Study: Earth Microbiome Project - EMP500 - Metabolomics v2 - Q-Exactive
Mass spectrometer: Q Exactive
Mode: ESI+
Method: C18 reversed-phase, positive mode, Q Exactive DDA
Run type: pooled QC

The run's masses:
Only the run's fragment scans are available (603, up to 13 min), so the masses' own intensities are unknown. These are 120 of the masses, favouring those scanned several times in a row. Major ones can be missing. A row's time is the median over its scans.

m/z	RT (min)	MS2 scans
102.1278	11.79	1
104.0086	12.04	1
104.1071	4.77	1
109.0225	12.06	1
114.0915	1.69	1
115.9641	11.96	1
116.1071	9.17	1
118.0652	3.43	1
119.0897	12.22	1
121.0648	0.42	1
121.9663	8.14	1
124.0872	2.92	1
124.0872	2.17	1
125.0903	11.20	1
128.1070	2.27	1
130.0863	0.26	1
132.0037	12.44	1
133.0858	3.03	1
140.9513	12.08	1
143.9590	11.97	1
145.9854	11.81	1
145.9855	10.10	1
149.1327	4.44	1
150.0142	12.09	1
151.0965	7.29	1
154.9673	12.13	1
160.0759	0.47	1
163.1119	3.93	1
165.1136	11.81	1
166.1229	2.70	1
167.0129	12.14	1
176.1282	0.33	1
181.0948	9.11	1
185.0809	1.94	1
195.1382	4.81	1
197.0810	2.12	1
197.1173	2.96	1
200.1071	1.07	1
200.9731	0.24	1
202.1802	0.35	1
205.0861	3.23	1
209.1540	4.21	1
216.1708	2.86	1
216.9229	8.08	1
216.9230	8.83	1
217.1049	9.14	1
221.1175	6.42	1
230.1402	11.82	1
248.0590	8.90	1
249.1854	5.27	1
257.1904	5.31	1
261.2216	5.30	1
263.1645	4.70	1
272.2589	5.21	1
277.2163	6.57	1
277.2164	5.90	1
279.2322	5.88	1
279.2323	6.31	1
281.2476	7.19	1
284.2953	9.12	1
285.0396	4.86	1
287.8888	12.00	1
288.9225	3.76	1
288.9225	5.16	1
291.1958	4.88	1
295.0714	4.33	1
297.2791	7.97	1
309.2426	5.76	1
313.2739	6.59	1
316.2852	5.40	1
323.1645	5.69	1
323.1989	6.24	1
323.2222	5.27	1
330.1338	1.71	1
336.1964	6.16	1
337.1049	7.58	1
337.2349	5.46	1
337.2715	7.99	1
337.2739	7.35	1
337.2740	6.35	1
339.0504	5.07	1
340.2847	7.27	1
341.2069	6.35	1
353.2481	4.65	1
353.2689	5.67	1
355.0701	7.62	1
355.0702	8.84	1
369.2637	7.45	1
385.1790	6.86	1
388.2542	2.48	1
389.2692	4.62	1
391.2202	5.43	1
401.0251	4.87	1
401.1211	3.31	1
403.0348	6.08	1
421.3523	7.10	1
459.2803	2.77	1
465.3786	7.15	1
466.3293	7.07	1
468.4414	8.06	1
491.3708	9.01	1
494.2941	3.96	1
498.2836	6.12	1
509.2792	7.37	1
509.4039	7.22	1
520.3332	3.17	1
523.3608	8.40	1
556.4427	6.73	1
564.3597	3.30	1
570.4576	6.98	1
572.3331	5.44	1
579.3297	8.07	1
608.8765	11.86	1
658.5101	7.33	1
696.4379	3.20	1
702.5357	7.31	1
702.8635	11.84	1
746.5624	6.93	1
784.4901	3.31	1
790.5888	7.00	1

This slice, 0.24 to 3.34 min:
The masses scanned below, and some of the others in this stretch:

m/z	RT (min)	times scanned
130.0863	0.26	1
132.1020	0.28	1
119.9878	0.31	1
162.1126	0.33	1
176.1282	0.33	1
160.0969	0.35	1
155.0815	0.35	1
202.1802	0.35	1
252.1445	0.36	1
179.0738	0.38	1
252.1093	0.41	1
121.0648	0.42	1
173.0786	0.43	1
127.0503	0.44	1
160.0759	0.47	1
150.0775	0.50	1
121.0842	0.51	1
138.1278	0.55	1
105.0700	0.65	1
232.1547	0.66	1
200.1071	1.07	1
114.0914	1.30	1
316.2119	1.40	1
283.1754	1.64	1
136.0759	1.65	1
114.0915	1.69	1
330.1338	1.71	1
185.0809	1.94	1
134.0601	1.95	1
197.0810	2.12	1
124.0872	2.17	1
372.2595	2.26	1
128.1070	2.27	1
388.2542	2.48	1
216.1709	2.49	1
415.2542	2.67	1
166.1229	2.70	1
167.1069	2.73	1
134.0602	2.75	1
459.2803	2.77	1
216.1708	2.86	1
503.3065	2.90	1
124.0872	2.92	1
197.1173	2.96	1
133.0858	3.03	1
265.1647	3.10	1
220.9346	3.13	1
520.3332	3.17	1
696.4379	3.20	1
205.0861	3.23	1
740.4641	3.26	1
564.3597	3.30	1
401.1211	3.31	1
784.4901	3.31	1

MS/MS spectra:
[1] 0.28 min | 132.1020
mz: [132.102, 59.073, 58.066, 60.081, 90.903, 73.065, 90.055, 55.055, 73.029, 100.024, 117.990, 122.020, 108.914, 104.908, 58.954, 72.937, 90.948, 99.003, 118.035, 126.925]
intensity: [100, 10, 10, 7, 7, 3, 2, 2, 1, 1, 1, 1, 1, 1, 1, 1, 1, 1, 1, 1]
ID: Composition C6H14NO2+; not identified further. Estimated probability 1.00.
Fragment ions: 132.102 C6H14NO2+ (precursor); 90.055 C3H8NO2+; 73.065 C4H9O+; 73.029 C3H5O2+; 60.081 C3H10N+; 58.066 C3H8N+; 55.055 C4H7+

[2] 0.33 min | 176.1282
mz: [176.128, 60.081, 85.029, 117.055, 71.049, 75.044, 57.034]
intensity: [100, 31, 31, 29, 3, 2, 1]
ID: Composition C8H18NO3+; not identified further. Estimated probability 1.00.
Fragment ions: 176.128 C8H18NO3+ (precursor); 117.055 C5H9O3+; 85.029 C4H5O2+; 75.044 C3H7O2+; 71.049 C4H7O+; 60.081 C3H10N+; 57.034 C3H5O+

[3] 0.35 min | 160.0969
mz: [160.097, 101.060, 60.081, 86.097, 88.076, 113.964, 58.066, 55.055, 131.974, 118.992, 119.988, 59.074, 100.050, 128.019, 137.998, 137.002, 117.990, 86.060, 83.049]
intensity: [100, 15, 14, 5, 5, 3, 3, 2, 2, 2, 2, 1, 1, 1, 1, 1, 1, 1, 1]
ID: Composition C7H14NO3+; not identified further. Estimated probability 0.99.
Fragment ions: 160.097 C7H14NO3+ (precursor); 101.060 C5H9O2+; 88.076 C4H10NO+; 86.097 C5H12N+; 86.060 C4H8NO+; 83.049 C5H7O+; 60.081 C3H10N+; 58.066 C3H8N+; 55.055 C4H7+
Chance of each structure: (2-acetyloxy-2-oxoethyl)-trimethylazanium, CC(=O)OC(=O)C[N+](C)(C)C as [M]+, p=8%; C2:0 N-Acyl 5-aminovaleric acid, CC(=O)NCCCCC(=O)O as [M+H]+, p=5%; C[N+](C)(C)CC(O)C(=O)C=O as [M]+ (in silico), p=5%; C[N+](C)(C)CC(=O)OCC=O as [M]+ (in silico), p=5%; none of these, p=77%

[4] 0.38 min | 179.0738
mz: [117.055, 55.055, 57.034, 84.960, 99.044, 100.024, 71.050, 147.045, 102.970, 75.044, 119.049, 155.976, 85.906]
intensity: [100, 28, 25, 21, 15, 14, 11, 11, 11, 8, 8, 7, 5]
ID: Best structure, with high confidence: (4-carboxy-3-hydroxybutyl)-dimethylsulfanium, C[S+](C)CCC(O)CC(=O)O (C7H15O3S, [M]+). Estimated probability 0.95.
Fragment ions: 117.055 C5H9O3+ from *CCC(O)CC(=O)O; 99.044 C5H7O2+; 75.044 C3H7O2+; 71.050 C4H7O+; 57.034 C3H5O+; 55.055 C4H7+
Chance of each structure for C7H15O3S [M]+: (4-carboxy-3-hydroxybutyl)-dimethylsulfanium, C[S+](C)CCC(O)CC(=O)O, p=95%; none of these, p=5%

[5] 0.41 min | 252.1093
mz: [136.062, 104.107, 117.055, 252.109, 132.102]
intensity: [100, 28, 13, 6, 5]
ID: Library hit: Deoxyadenosine; C10H13N5O3; [M+H]+; Nc1ncnc2c1ncn2C1CC(O)C(CO)O1.
Fragment ions: 252.109 C10H14N5O3+ (precursor); 136.062 C5H6N5+ protonated adenine; 117.055 C5H9O3+ from *C1CC(O)C(CO)O1

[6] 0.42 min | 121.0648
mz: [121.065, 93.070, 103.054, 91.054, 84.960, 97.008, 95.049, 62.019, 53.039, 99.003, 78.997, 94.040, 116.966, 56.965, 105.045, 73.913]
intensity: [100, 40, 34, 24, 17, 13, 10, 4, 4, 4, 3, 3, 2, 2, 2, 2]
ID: Composition C8H9O+; not identified further. Possibly formed in the source. Estimated probability 1.00.
Fragment ions: 121.065 C8H9O+ (precursor); 103.054 C8H7+; 95.049 C6H7O+; 93.070 C7H9+; 91.054 C7H7+; 53.039 C4H5+

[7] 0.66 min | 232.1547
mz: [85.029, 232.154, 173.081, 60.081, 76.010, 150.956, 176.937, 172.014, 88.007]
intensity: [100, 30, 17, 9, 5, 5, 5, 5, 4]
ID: CAR 4:0, C11H21NO4, [M+H]+; acylcarnitine by its class-specific fragments. Branching and the place of the chain on the backbone are not determined.
Fragment ions: 232.154 C11H22NO4+ (precursor); 173.081 C8H13O4+; 85.029 C4H5O2+; 60.081 C3H10N+

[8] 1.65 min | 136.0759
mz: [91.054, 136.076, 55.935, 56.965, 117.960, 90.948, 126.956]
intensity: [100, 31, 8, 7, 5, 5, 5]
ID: Composition C8H10NO+; not identified further. Estimated probability 0.99.
Fragment ions: 136.076 C8H10NO+ (precursor); 91.054 C7H7+

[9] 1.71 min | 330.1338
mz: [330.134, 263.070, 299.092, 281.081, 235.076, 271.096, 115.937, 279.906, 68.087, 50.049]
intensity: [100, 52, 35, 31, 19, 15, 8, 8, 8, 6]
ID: Composition C18H20NO5+; not identified further. Estimated probability 1.00.
Fragment ions: 330.134 C18H20NO5+ (precursor); 299.092 C17H15O5+; 281.081 C17H13O4+; 271.096 C16H15O4+; 263.070 C17H11O3+; 235.076 C16H11O2+

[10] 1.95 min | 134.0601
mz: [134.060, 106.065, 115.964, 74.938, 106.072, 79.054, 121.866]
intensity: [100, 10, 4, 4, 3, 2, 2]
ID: Composition C8H8NO+; not identified further. Estimated probability 0.99.
Fragment ions: 134.060 C8H8NO+ (precursor); 106.065 C7H8N+; 79.054 C6H7+

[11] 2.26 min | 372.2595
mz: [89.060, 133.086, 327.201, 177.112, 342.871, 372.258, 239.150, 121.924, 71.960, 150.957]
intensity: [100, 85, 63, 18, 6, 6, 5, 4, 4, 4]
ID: Likely formula C16H34O8 ([M+NH4]+, ion C16H38NO8+). Estimated probability 0.94. Likely class: Organooxygen compounds.
Fragment ions: 372.258 C16H38NO8+ (precursor); 327.201 C14H31O8+; 239.150 C10H23O6+; 177.112 C8H17O4+; 133.086 C6H13O3+; 89.060 C4H9O2+
Chance of each structure for C16H34O8 [M+NH4]+: CCOCCOCCOCCOCCOCCOCCOCCO, p=20%; none of these, p=80%

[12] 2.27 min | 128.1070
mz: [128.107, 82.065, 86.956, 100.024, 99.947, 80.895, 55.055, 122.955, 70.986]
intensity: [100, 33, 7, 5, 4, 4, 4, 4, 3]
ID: Likely formula C7H13NO ([M+H]+, ion C7H14NO+). Estimated probability 0.95.
Fragment ions: 128.107 C7H14NO+ (precursor); 82.065 C5H8N+; 55.055 C4H7+

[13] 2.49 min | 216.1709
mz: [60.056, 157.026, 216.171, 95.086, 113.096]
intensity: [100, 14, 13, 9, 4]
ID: Tentative composition C10H22N3O2+. Estimated probability 0.75.
Fragment ions: 216.171 C10H22N3O2+ (precursor); 113.096 C7H13O+; 95.086 C7H11+

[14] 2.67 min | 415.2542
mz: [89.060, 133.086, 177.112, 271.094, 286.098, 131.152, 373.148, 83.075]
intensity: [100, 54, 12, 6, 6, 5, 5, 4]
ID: Best structure, with high confidence: Nonaethylene glycol, OCCOCCOCCOCCOCCOCCOCCOCCOCCO (C18H38O10, [M+H]+). Estimated probability 0.91. Likely class: Organooxygen compounds.
Fragment ions: 177.112 C8H17O4+ from *CCOCCOCCOCCO; 133.086 C6H13O3+ from *CCOCCOCCO; 89.060 C4H9O2+ from *CCOCCO
Chance of each structure for C18H38O10 [M+H]+: Nonaethylene glycol, OCCOCCOCCOCCOCCOCCOCCOCCOCCO, p=91%; none of these, p=9%

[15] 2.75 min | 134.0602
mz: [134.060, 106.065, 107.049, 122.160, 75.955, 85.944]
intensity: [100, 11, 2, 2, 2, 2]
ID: Likely formula C8H7NO ([M+H]+, ion C8H8NO+). Estimated probability 0.94.
Fragment ions: 134.060 C8H8NO+ (precursor); 107.049 C7H7O+; 106.065 C7H8N+
Chance of each structure for C8H7NO [M+H]+: 2-Oxindole, O=C1Cc2ccccc2N1, p=38%; 4,5-dihydroindol-2-one, O=C1C=C2CCC=CC2=N1, p=3%; none of these, p=59%

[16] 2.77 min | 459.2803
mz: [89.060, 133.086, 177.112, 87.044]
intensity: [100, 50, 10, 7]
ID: Best structure, with high confidence: decaethylene glycol, OCCOCCOCCOCCOCCOCCOCCOCCOCCOCCO (C20H42O11, [M+H]+). Estimated probability 0.92.
Fragment ions: 177.112 C8H17O4+ from *CCOCCOCCOCCO; 133.086 C6H13O3+ from *CCOCCOCCO; 89.060 C4H9O2+ from *CCOCCO; 87.044 C4H7O2+
Chance of each structure for C20H42O11 [M+H]+: decaethylene glycol, OCCOCCOCCOCCOCCOCCOCCOCCOCCOCCO, p=92%; none of these, p=8%

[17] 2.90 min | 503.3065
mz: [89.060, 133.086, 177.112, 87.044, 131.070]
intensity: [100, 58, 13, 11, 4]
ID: C22H46O12, seen as [M+H]+. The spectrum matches undecaethylene glycol, OCCOCCOCCOCCOCCOCCOCCOCCOCCOCCOCCO (MSI level 2). A positional isomer or stereoisomer could give the same spectrum.
Fragment ions: 177.112 C8H17O4+ from *CCOCCOCCOCCO; 133.086 C6H13O3+ from *CCOCCOCCO; 131.070 C6H11O3+; 89.060 C4H9O2+ from *CCOCCO; 87.044 C4H7O2+

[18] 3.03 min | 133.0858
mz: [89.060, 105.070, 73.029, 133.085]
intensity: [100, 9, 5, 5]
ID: Composition C6H13O3+; not identified further. Possibly formed in the source. Estimated probability 1.00.
Fragment ions: 133.085 C6H13O3+ (precursor); 89.060 C4H9O2+; 73.029 C3H5O2+

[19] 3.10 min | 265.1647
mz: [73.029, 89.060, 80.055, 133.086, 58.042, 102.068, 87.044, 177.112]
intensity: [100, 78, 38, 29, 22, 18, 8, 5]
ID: Tentatively 18-Crown-6, C1COCCOCCOCCOCCOCCO1 (C12H24O6, [M+H]+). Estimated probability 0.61.
Fragment ions: 177.112 C8H17O4+; 133.086 C6H13O3+; 89.060 C4H9O2+; 87.044 C4H7O2+; 73.029 C3H5O2+
Chance of each structure for C12H24O6 [M+H]+: 18-Crown-6, C1COCCOCCOCCOCCOCCO1, p=61%; none of these, p=39%

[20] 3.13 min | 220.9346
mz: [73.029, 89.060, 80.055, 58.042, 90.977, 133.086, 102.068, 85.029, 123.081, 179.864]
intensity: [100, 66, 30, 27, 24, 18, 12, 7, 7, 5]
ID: No annotation.

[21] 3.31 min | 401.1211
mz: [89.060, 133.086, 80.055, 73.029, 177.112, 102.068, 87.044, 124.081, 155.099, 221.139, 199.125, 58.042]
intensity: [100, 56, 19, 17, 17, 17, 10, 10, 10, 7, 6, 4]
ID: Likely formula C19H22O8 ([M+Na]+, ion C19H22NaO8+). This scan alone may not settle the call. Estimated probability 0.74.
Fragment ions: 177.112 C8H17O4+; 133.086 C6H13O3+; 89.060 C4H9O2+; 87.044 C4H7O2+; 73.029 C3H5O2+

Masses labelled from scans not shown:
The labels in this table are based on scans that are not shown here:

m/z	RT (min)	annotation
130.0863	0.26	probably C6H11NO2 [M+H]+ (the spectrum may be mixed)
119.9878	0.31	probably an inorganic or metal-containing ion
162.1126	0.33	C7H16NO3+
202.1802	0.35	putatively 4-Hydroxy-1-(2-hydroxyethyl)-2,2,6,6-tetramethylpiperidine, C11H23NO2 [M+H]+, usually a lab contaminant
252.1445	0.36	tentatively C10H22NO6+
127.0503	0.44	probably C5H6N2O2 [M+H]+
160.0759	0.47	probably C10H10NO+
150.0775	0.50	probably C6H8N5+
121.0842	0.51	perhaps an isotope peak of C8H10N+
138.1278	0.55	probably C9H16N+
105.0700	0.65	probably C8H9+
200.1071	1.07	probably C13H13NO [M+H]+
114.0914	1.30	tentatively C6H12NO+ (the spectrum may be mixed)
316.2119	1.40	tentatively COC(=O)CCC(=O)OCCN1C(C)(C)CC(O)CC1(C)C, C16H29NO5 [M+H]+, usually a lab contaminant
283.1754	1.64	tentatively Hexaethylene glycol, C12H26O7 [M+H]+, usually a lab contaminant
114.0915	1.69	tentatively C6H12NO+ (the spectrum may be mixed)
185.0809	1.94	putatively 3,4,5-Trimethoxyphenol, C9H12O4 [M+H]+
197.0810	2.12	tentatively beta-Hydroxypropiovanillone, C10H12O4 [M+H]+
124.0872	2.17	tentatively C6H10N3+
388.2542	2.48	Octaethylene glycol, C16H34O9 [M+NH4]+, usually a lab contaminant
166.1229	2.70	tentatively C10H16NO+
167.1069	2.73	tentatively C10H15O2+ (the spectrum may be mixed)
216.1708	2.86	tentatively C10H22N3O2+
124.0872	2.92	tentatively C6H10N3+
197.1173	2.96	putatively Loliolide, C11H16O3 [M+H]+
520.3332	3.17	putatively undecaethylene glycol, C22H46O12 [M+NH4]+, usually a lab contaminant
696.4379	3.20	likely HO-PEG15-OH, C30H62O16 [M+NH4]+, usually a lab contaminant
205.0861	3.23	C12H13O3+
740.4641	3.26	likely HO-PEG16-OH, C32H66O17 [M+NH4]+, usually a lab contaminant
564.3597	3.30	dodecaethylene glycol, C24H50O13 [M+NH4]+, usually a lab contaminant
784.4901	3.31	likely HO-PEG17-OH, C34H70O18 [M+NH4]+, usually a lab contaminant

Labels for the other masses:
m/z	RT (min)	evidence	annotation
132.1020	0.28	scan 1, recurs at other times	C6H14NO2+ (perhaps background, or a peak's tail)
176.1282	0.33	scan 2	C8H18NO3+
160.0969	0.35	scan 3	C7H14NO3+
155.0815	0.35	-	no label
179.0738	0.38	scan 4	(4-carboxy-3-hydroxybutyl)-dimethylsulfanium, C7H15O3S [M]+
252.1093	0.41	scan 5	putatively Deoxyadenosine, C10H13N5O3 [M+H]+
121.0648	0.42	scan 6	C8H9O+
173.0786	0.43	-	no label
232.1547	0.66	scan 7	CAR 4:0, C11H21NO4 [M+H]+
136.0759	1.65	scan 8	C8H10NO+
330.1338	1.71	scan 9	C18H20NO5+
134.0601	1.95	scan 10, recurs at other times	C8H8NO+ (perhaps background, or a peak's tail)
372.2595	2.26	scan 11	probably C16H34O8 [M+NH4]+
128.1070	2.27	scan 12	probably C7H13NO [M+H]+
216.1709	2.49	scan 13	tentatively C10H22N3O2+
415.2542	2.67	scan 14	Nonaethylene glycol, C18H38O10 [M+H]+, usually a lab contaminant
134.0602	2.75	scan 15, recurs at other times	probably C8H7NO [M+H]+ (perhaps background, or a peak's tail)
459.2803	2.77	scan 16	decaethylene glycol, C20H42O11 [M+H]+, usually a lab contaminant
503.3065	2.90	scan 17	putatively undecaethylene glycol, C22H46O12 [M+H]+, usually a lab contaminant
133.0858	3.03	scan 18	C6H13O3+
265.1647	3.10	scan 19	tentatively 18-Crown-6, C12H24O6 [M+H]+, usually a lab contaminant
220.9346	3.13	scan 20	no label
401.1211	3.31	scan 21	probably C19H22O8 [M+Na]+